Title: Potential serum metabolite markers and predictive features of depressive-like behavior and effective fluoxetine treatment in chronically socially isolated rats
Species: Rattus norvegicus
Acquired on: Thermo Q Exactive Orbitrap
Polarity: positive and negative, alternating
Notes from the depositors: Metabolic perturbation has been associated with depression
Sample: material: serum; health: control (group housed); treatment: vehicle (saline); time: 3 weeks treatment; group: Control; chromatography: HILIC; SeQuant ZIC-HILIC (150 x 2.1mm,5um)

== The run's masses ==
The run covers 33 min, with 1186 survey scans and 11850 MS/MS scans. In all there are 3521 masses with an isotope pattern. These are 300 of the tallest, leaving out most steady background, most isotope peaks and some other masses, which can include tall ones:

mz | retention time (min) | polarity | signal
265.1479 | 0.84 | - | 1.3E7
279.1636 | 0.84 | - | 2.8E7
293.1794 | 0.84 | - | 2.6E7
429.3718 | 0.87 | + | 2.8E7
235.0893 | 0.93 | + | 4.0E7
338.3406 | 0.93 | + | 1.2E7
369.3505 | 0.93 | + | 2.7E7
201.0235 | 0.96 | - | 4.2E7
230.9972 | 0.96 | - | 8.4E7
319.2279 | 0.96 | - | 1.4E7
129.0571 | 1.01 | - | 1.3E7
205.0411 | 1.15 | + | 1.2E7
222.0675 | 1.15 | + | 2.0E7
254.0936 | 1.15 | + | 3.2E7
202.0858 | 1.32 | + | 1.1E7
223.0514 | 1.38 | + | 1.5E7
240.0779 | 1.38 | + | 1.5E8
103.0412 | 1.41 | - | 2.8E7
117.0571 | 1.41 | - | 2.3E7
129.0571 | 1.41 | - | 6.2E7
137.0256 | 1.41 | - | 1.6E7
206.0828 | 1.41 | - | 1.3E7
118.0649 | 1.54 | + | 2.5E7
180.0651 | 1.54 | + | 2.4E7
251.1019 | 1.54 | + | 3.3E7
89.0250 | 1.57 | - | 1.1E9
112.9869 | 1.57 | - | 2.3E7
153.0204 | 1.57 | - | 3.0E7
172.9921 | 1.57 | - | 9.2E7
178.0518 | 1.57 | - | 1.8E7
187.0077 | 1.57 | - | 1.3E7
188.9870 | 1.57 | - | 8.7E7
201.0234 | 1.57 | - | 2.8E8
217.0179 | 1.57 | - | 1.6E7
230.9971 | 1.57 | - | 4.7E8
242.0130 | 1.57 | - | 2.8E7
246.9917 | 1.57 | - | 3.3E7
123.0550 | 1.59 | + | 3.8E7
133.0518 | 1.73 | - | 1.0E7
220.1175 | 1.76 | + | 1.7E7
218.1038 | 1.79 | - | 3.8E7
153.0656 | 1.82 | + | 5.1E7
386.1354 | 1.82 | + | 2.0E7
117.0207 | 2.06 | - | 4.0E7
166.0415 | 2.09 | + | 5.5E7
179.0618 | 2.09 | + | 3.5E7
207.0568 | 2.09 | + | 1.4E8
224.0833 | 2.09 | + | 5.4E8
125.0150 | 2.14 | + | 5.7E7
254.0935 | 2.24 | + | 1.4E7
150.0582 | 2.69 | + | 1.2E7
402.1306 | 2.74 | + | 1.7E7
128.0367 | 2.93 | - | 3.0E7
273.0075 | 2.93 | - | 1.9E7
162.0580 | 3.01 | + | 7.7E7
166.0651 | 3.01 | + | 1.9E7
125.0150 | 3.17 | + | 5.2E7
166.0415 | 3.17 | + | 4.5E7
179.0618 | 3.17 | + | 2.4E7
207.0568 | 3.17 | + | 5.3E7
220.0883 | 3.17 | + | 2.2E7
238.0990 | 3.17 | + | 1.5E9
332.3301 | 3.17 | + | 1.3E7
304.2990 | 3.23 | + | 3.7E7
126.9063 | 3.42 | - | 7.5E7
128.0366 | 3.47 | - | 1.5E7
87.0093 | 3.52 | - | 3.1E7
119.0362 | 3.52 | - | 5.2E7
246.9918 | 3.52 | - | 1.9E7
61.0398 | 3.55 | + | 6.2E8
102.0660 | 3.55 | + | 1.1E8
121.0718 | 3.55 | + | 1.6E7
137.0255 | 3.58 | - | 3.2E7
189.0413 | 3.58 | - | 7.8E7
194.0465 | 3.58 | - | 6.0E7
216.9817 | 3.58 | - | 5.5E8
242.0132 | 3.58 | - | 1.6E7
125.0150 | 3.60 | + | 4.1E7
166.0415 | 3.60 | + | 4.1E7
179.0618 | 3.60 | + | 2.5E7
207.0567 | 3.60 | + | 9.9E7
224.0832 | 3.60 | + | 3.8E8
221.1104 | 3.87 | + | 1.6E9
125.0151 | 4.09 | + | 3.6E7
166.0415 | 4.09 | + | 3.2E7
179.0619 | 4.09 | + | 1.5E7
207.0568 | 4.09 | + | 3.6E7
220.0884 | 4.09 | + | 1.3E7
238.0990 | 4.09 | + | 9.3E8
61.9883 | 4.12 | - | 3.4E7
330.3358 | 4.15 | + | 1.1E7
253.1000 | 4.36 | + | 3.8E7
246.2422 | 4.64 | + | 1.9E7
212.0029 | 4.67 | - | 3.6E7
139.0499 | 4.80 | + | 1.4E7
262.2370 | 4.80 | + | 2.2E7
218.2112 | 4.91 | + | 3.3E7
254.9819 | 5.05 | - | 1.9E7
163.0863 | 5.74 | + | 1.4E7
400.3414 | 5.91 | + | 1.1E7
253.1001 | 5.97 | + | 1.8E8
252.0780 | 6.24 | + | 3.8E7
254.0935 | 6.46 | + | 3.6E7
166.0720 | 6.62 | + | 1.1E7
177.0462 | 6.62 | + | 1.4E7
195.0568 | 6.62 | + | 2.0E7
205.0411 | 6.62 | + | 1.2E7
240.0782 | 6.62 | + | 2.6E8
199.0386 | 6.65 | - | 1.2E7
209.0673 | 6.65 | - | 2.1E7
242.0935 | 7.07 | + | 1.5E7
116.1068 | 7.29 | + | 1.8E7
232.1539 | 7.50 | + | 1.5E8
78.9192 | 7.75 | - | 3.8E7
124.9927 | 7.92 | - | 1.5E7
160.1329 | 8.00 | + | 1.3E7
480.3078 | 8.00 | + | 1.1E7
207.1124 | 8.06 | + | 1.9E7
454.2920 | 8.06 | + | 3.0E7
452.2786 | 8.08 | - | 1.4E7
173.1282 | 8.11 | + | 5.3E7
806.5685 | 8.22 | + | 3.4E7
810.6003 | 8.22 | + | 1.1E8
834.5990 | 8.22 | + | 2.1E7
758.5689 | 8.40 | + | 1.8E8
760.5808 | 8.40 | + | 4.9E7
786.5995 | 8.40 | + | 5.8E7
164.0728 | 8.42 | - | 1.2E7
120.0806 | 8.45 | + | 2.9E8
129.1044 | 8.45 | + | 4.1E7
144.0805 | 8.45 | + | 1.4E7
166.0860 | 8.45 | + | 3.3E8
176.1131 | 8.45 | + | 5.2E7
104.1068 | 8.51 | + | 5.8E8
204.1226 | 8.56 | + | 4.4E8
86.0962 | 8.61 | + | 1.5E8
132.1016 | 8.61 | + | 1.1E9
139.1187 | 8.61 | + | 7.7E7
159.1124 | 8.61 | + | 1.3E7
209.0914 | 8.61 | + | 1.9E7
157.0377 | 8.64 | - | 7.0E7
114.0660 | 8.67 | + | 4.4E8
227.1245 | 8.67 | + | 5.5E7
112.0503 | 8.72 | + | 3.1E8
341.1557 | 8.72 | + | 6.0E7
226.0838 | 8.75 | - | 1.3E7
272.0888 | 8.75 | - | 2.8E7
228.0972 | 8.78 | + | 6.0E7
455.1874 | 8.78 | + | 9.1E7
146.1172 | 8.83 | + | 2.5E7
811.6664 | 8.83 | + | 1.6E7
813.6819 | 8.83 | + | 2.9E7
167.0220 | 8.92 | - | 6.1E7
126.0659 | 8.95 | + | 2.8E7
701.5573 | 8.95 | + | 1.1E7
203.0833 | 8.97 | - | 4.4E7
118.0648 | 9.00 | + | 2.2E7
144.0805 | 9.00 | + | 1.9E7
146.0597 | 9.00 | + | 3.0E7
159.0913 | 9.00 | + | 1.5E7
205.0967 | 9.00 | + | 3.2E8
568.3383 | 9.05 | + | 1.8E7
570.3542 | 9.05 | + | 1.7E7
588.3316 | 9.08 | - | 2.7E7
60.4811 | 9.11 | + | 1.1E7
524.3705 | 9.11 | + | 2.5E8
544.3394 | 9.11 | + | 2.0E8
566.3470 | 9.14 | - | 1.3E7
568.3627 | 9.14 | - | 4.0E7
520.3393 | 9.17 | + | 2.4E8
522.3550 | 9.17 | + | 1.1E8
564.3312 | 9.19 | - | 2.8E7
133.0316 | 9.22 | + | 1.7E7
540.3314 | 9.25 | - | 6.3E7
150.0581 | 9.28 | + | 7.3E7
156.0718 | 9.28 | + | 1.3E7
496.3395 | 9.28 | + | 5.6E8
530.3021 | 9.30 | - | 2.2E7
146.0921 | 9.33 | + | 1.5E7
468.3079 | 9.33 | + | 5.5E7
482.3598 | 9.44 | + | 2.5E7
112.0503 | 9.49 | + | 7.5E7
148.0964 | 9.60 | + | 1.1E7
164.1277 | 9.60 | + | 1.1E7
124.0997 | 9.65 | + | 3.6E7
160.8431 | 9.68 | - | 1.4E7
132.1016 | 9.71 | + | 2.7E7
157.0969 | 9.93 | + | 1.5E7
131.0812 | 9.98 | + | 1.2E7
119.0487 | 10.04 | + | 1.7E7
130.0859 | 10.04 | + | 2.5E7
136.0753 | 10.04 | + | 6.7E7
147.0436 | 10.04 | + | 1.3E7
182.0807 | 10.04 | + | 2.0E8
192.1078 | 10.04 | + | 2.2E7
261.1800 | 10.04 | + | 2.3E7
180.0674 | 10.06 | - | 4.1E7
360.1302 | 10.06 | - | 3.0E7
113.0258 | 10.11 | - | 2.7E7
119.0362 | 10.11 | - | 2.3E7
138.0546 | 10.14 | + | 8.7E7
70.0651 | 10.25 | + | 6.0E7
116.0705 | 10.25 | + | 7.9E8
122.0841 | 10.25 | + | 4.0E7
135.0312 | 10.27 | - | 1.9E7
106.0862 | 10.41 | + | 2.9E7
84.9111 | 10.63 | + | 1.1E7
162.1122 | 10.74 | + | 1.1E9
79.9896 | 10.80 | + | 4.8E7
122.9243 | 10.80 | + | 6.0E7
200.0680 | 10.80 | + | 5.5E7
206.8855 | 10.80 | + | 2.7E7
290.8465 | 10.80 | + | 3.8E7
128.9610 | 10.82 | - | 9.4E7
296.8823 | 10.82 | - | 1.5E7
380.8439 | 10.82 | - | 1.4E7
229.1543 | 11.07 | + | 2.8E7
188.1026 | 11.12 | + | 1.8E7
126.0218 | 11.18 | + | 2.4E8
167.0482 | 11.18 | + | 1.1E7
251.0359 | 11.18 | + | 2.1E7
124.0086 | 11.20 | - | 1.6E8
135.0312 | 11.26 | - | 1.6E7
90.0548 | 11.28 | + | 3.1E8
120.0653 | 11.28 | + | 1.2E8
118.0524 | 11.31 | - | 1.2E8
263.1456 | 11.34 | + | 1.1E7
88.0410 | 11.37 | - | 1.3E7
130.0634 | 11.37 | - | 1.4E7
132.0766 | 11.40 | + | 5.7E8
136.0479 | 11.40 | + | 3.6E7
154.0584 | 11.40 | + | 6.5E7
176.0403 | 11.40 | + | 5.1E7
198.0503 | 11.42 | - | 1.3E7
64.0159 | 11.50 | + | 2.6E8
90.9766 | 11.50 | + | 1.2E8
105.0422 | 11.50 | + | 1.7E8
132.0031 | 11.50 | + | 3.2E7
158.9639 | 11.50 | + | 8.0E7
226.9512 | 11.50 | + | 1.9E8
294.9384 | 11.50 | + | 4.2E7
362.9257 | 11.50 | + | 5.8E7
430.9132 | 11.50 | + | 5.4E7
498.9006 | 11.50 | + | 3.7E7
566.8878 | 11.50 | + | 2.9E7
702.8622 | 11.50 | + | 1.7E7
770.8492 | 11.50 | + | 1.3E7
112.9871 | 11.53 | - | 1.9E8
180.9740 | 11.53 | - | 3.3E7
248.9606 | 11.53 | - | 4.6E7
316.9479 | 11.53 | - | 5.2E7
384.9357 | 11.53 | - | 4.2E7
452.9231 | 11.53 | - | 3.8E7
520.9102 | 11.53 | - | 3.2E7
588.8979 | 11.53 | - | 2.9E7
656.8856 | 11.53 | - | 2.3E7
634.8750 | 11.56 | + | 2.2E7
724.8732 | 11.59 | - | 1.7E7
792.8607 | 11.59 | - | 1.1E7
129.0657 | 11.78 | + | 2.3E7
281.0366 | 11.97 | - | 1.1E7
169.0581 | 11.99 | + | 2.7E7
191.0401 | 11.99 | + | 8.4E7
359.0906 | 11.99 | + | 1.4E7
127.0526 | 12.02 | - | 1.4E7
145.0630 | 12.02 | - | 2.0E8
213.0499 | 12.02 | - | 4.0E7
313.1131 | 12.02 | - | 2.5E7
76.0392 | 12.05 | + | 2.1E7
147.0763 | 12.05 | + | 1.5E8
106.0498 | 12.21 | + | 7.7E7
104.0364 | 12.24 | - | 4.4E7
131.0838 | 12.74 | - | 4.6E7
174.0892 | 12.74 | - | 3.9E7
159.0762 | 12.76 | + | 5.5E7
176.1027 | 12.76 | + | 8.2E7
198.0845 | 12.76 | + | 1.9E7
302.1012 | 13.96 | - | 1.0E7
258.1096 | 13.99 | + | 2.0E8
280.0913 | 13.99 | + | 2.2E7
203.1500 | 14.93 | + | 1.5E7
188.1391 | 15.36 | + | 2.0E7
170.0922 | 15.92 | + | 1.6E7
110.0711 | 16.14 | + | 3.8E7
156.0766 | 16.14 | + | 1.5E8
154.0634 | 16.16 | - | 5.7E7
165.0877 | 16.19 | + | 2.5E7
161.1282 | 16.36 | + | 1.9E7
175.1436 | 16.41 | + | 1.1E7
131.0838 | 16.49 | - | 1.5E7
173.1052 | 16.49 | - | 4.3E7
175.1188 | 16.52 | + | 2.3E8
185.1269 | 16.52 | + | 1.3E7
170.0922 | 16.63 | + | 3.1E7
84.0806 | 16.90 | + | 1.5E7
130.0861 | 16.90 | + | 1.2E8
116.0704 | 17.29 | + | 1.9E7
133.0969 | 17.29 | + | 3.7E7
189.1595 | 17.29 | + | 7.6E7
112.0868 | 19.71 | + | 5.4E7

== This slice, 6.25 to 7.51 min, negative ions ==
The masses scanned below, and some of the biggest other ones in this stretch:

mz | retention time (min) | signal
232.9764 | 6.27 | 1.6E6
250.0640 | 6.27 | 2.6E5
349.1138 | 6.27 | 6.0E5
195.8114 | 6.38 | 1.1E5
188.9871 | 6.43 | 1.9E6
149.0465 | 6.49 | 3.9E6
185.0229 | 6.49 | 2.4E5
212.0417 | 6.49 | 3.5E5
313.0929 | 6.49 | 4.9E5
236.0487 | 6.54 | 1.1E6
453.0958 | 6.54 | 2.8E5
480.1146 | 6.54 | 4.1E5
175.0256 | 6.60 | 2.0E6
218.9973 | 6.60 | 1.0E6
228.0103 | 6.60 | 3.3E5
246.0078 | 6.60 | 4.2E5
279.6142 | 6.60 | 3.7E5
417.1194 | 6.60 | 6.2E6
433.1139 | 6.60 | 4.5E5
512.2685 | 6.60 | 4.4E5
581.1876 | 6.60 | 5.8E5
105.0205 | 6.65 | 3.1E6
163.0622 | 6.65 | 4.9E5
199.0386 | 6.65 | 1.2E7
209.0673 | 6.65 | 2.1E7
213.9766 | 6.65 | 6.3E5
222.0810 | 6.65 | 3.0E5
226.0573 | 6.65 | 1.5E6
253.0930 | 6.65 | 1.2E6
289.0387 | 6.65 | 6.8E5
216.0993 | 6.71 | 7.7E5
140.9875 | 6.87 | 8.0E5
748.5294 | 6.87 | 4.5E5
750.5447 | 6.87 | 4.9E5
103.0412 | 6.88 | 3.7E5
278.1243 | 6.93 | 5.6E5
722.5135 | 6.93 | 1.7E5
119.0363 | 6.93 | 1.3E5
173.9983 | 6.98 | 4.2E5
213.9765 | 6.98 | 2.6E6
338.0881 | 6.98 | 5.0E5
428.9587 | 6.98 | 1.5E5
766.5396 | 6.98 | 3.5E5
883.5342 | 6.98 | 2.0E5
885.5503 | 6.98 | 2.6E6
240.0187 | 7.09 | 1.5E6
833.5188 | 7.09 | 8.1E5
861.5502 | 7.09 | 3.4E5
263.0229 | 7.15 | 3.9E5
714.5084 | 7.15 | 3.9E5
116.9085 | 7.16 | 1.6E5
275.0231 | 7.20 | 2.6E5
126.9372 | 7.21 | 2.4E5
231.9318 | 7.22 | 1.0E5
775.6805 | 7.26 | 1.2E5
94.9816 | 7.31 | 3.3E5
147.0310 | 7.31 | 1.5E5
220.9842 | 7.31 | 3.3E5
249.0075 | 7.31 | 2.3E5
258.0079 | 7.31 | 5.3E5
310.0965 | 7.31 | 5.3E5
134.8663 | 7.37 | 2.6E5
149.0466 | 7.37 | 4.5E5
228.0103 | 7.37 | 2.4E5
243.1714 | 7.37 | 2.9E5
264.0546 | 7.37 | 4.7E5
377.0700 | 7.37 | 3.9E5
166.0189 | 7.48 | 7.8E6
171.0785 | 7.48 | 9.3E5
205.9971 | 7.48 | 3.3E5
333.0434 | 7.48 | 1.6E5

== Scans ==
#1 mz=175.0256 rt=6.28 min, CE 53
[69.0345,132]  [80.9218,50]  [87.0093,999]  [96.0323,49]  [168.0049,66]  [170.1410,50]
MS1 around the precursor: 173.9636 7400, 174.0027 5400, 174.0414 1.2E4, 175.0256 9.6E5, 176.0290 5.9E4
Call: The ion at 87.0093 would be the monomer if this is a proton-bound dimer.

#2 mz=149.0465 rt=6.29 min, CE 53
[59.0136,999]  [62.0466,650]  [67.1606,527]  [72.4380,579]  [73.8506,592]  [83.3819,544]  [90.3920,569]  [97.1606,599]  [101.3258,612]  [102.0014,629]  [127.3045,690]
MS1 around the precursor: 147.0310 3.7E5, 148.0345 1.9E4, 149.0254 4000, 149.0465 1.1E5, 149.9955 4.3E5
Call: Tentative composition C6H5N4O-. Much of the strong signal is not assigned to this ion.

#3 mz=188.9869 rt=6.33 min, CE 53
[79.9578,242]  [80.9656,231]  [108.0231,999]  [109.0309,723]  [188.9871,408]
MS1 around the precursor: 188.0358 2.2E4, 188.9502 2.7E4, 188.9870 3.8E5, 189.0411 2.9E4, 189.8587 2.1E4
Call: The ion is C6H5O5S-. Confidence 0.92. Likely class: Benzene and substituted derivatives.
Peak formulas, by exact mass: 188.9871 C6H5O5S- (precursor); 109.0309 C6H5O2- loss of SO3; 80.9656 HO3S-

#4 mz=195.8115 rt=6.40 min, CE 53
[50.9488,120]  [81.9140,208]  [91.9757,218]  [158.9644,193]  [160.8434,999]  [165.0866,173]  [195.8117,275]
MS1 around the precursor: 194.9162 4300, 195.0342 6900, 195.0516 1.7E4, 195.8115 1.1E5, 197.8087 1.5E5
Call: Likely inorganic or metal-containing ion. Confidence 0.65.

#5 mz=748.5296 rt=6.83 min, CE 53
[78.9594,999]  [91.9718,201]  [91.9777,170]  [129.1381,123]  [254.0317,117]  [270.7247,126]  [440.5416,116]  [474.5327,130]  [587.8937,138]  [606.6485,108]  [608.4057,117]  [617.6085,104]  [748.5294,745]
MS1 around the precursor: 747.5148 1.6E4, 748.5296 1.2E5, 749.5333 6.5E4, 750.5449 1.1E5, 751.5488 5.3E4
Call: Formula candidates: C43H75NO7P- 0.12.

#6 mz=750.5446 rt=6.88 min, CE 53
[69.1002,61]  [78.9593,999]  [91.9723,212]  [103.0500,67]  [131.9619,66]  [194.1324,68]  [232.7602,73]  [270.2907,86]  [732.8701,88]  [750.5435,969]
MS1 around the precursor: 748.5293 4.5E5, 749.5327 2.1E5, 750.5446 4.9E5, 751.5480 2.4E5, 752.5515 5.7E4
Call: Formula candidates: C43H77NO7P- 0.37.

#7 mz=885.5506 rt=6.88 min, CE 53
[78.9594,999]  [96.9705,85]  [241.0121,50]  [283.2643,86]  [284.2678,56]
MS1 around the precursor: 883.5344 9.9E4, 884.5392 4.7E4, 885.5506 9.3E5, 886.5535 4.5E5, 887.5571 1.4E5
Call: Probably PI 38:4, C47H83O13P, as [M-H]-. Confidence 0.82.
Peak formulas, by exact mass: 283.2643 C18H35O2-; 241.0121 C6H10O8P-; 96.9705 H2O4P-; 78.9594 O3P-

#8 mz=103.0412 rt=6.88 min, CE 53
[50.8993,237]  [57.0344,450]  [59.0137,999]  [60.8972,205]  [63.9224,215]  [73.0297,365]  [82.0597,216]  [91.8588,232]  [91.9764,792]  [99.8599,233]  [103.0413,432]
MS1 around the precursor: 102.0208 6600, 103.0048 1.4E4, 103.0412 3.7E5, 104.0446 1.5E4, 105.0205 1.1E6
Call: No confident match or formula.

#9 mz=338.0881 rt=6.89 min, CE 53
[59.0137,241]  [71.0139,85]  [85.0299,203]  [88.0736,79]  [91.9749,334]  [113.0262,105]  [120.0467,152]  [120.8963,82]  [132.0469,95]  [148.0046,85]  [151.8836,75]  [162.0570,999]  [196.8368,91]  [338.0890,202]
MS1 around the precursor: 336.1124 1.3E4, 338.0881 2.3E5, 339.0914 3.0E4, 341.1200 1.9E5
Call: C15H16NO8-; most likely C15H17NO8 as [M-H]-. No structure assigned. Confidence 0.74.
Peak formulas, by exact mass: 338.0890 C15H16NO8- (precursor); 162.0570 C9H8NO2-; 132.0469 C8H6NO-; 120.0467 C7H6NO-; 85.0299 C4H5O2-; 71.0139 C3H3O2-; 59.0137 C2H3O2-

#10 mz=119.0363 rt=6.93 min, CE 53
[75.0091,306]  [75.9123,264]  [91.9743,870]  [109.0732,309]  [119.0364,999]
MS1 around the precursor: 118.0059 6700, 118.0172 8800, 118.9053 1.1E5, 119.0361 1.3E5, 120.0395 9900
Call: Tentative composition C5H3N4-. Much of the strong signal is not assigned to this ion.

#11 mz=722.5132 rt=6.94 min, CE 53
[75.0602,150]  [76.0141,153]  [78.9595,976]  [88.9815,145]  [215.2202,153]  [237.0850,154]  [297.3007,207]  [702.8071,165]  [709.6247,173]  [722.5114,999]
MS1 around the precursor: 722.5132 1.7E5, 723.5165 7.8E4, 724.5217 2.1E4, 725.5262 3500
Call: Formula candidates: C41H73NO7P- 0.31.

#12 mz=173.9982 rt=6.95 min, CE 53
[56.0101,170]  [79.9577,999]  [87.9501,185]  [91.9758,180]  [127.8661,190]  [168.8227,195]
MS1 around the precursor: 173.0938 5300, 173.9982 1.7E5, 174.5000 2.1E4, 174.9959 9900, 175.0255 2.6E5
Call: Likely inorganic or metal-containing ion. Confidence 0.65.

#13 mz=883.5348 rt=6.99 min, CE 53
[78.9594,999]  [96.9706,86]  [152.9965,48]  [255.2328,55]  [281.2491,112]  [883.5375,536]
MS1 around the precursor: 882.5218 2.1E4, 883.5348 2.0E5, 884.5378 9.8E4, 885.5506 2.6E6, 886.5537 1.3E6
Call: A weak lead: PI 38:5, C47H81O13P, [M-H]-. Confidence 0.64.
Peak formulas, by exact mass: 883.5375 C47H80O13P- (precursor); 281.2491 C18H33O2-; 152.9965 C3H6O5P-; 96.9706 H2O4P-; 78.9594 O3P-

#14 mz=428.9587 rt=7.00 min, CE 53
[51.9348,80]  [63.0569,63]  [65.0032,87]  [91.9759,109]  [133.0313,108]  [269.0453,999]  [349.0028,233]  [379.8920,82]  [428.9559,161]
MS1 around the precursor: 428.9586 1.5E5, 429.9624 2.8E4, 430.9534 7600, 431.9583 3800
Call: Tentative composition C15H9O11S2-. Much of the strong signal is not assigned to this ion.

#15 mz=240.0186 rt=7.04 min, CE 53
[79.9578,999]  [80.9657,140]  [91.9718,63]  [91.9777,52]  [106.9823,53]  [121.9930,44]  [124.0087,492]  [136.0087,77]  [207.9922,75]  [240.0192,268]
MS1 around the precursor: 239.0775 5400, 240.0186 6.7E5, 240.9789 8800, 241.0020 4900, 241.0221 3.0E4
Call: Tentative composition C6H10NO7S-. Confidence 0.50.
Candidates for C6H11NO7S [M-H]-, with the chance of each: 0.14 COC(=O)C(O)C(=O)NCCS(=O)(=O)O (in silico); 0.86 something else
Peak formulas, by exact mass: 240.0192 C6H10NO7S- (precursor); 207.9922 C5H6NO6S- loss of CH4O; 136.0087 C3H6NO3S-; 124.0087 C2H6NO3S-; 121.9930 C2H4NO3S-; 80.9657 HO3S-

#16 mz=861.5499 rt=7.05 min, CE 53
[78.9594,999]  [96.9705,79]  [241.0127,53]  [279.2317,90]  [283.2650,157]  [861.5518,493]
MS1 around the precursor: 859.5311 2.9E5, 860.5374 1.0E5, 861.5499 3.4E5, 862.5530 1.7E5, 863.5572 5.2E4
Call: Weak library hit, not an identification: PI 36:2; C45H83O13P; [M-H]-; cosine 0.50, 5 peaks.

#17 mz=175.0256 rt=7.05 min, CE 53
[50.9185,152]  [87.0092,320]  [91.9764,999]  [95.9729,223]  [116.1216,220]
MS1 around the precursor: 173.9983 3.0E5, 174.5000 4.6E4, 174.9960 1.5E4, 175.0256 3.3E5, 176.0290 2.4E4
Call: Likely inorganic or metal-containing ion. Confidence 0.65.

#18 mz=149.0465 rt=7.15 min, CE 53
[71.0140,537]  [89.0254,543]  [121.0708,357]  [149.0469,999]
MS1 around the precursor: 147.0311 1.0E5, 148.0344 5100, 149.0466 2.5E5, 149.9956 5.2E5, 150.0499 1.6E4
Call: Tentative composition C6H5N4O-.

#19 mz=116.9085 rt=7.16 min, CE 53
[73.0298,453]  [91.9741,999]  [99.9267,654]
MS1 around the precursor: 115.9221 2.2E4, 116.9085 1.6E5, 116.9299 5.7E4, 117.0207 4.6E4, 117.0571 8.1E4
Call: Likely inorganic or metal-containing ion. A better scan would help confirm this. Confidence 0.78. The spectrum may be mixed.

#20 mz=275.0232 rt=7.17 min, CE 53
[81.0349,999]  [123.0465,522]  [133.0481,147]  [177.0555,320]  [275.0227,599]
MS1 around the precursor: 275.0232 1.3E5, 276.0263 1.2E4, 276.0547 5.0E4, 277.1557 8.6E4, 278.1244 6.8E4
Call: C10H11O7S-; most likely C10H12O7S as [M-H]-. No structure assigned. A better scan would help confirm this. Confidence 0.74.
Candidates for C10H12O7S [M-H]-, with the chance of each: 0.14 O=C(O)CCCc1cc(O)cc(OS(=O)(=O)O)c1 (in silico); 0.86 something else
Peak formulas, by exact mass: 275.0227 C10H11O7S- (precursor); 177.0555 C10H9O3- loss of H2O4S; 123.0465 C7H7O2-; 81.0349 C5H5O-

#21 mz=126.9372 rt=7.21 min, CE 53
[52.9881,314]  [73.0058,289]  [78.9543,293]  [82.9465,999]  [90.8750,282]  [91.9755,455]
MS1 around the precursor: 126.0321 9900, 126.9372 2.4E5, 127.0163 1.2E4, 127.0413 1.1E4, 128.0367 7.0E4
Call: Likely inorganic or metal-containing ion. Confidence 0.65.

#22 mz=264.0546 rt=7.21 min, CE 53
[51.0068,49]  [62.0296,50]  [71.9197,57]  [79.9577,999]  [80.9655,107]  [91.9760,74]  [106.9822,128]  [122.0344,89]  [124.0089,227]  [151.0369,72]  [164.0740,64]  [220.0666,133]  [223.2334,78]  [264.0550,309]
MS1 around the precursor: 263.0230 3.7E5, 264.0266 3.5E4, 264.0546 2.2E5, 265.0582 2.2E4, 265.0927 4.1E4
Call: Tentative composition C9H14NO6S-. A better scan would help confirm this. Confidence 0.86.
Peak formulas, by exact mass: 264.0550 C9H14NO6S- (precursor); 220.0666 C8H14NO4S- loss of CO2; 106.9822 C2H3O3S-; 80.9655 HO3S-

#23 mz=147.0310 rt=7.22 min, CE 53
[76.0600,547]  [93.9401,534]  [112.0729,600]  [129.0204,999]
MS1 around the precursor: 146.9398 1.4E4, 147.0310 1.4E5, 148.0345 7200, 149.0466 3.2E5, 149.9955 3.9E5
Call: Tentative composition C6H3N4O-. A better scan would help confirm this. Much of the strong signal is not assigned to this ion.

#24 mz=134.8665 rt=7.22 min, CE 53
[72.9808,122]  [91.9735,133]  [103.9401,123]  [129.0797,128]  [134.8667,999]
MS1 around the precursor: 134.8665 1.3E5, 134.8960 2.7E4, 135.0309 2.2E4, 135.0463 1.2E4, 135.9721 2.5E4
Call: Likely inorganic or metal-containing ion. Confidence 0.65.

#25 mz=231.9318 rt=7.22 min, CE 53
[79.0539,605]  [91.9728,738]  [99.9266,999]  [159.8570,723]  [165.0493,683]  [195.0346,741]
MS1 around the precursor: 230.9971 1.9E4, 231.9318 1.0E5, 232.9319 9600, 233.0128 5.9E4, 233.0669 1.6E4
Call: Likely inorganic or metal-containing ion. A better scan would help confirm this. Confidence 0.78.

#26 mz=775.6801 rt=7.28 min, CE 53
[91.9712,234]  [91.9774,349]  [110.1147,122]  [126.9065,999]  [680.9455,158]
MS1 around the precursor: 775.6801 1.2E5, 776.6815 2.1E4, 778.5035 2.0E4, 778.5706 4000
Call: Tentative composition C49H91O6-. Much of the strong signal is not assigned to this ion.

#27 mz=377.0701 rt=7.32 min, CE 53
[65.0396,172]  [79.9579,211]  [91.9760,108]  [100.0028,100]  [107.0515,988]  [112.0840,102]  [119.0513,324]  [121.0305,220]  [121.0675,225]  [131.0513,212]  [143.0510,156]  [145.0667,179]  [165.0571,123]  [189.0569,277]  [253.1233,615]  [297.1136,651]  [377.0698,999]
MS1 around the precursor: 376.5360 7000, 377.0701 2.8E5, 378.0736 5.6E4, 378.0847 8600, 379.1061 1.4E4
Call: C18H17O7S-; most likely C18H18O7S as [M-H]-. No structure assigned. Confidence 0.97. Likely class: Furanoid lignans.
Peak formulas, by exact mass: 377.0698 C18H17O7S- (precursor); 297.1136 C18H17O4- loss of SO3; 253.1233 C17H17O2-; 189.0569 C11H9O3-; 165.0571 C9H9O3-; 145.0667 C10H9O-; 143.0510 C10H7O-; 131.0513 C9H7O-; 121.0305 C7H5O2-; 119.0513 C8H7O-; 107.0515 C7H7O-; 65.0396 C5H5-

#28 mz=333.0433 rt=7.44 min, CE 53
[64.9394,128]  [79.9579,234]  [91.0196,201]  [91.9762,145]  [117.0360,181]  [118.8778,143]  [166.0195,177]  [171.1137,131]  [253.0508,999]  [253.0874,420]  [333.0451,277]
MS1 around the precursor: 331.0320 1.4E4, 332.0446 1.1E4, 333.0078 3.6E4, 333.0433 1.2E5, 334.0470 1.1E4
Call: Formula candidates: C16H13O6S- 0.36. Mass differences fit SO3 to 253.0874.

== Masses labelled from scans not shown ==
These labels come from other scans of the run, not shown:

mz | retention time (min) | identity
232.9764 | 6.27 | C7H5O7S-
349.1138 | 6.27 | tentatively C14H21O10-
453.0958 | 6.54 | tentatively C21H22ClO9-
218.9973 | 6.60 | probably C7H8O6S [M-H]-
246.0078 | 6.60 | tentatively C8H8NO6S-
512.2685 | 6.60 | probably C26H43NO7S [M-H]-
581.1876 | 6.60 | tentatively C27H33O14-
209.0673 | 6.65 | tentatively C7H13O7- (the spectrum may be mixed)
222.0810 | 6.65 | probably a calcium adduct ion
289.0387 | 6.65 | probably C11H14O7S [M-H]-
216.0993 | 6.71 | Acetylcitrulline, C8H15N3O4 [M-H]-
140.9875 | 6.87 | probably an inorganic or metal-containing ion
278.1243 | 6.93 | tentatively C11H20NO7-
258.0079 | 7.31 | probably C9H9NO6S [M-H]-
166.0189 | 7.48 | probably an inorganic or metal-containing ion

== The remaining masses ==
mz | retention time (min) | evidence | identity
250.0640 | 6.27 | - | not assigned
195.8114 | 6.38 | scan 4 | probably an inorganic or metal-containing ion
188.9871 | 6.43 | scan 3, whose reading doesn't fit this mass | not assigned
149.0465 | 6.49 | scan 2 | tentatively C6H5N4O- (the spectrum may be mixed), which with 185.0229 and 212.0417 fits [M-H]- of C6H6N4O
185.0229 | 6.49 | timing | probably [M+Cl]- of the molecule that gives 149.0465 (tentatively C6H6N4O)
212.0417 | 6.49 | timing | probably [M+NO3]- of the molecule that gives 149.0465 (tentatively C6H6N4O)
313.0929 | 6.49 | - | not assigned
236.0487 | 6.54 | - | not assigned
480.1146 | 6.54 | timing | probably [M+NO3]- of the molecule that gives 453.0958 (tentatively C21H22O9)
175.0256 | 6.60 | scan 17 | probably an inorganic or metal-containing ion
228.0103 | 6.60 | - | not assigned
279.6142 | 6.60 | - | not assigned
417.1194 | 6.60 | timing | probably [M-H]- of the molecule that gives 453.0958 (tentatively C21H22O9)
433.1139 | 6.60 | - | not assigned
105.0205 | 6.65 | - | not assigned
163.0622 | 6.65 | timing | probably [M-H]- of the molecule that gives 209.0673 (tentatively C6H12O5)
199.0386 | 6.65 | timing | probably [M+Cl]- of the molecule that gives 209.0673 (tentatively C6H12O5)
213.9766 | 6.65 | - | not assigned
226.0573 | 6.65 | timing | probably [M+NO3]- of the molecule that gives 209.0673 (tentatively C6H12O5)
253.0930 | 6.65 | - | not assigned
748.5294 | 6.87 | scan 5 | not assigned
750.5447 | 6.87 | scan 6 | not assigned
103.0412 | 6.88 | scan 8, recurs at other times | not assigned (perhaps background, or a peak's tail)
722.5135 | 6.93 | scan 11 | not assigned
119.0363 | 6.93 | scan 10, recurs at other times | tentatively C5H3N4- (the spectrum may be mixed) (perhaps background, or a peak's tail)
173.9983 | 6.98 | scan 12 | probably an inorganic or metal-containing ion
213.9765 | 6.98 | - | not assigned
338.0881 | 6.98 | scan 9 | probably C15H17NO8 [M-H]-
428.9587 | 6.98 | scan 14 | tentatively C15H9O11S2- (the spectrum may be mixed)
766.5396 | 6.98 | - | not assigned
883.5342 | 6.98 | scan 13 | tentatively PI 38:5, C47H81O13P [M-H]-
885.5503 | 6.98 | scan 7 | likely PI 38:4, C47H83O13P [M-H]-
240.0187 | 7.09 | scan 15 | tentatively C6H10NO7S-
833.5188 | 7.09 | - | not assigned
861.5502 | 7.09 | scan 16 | not assigned
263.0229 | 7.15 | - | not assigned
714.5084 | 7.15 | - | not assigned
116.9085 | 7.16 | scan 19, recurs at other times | probably an inorganic or metal-containing ion (perhaps background, or a peak's tail)
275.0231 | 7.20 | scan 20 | probably C10H12O7S [M-H]-
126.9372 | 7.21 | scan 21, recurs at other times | probably an inorganic or metal-containing ion (perhaps background, or a peak's tail)
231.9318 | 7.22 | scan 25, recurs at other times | probably an inorganic or metal-containing ion (perhaps background, or a peak's tail)
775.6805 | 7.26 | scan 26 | tentatively C49H91O6- (the spectrum may be mixed)
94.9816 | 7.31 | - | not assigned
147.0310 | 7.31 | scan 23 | tentatively C6H3N4O- (the spectrum may be mixed)
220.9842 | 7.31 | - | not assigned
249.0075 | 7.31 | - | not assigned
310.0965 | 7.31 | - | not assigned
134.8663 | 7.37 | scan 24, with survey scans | probably an isotope peak of 132.8691
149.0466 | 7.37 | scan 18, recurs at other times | tentatively C6H5N4O- (perhaps background, or a peak's tail)
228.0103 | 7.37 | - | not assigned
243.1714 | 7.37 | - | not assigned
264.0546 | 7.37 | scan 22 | tentatively C9H14NO6S-
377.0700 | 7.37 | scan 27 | probably C18H18O7S [M-H]-
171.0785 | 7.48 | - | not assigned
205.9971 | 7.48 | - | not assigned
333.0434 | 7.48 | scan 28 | not assigned

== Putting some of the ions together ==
- At 6.49 min, 3 masses probably come from one molecule, C6H6N4O: 149.0465 [M-H]-, 185.0229 [M+Cl]- and 212.0417 [M+NO3]-.
- At 6.54 min, 3 masses probably come from one molecule, C21H22O9: 453.0958 [M+Cl]-, 417.1194 [M-H]- and 480.1146 [M+NO3]-.
- At 6.65 min, 4 masses probably come from one molecule, C6H12O5: 209.0673 [M+HCOO]-, 163.0622 [M-H]-, 199.0386 [M+Cl]- and 226.0573 [M+NO3]-.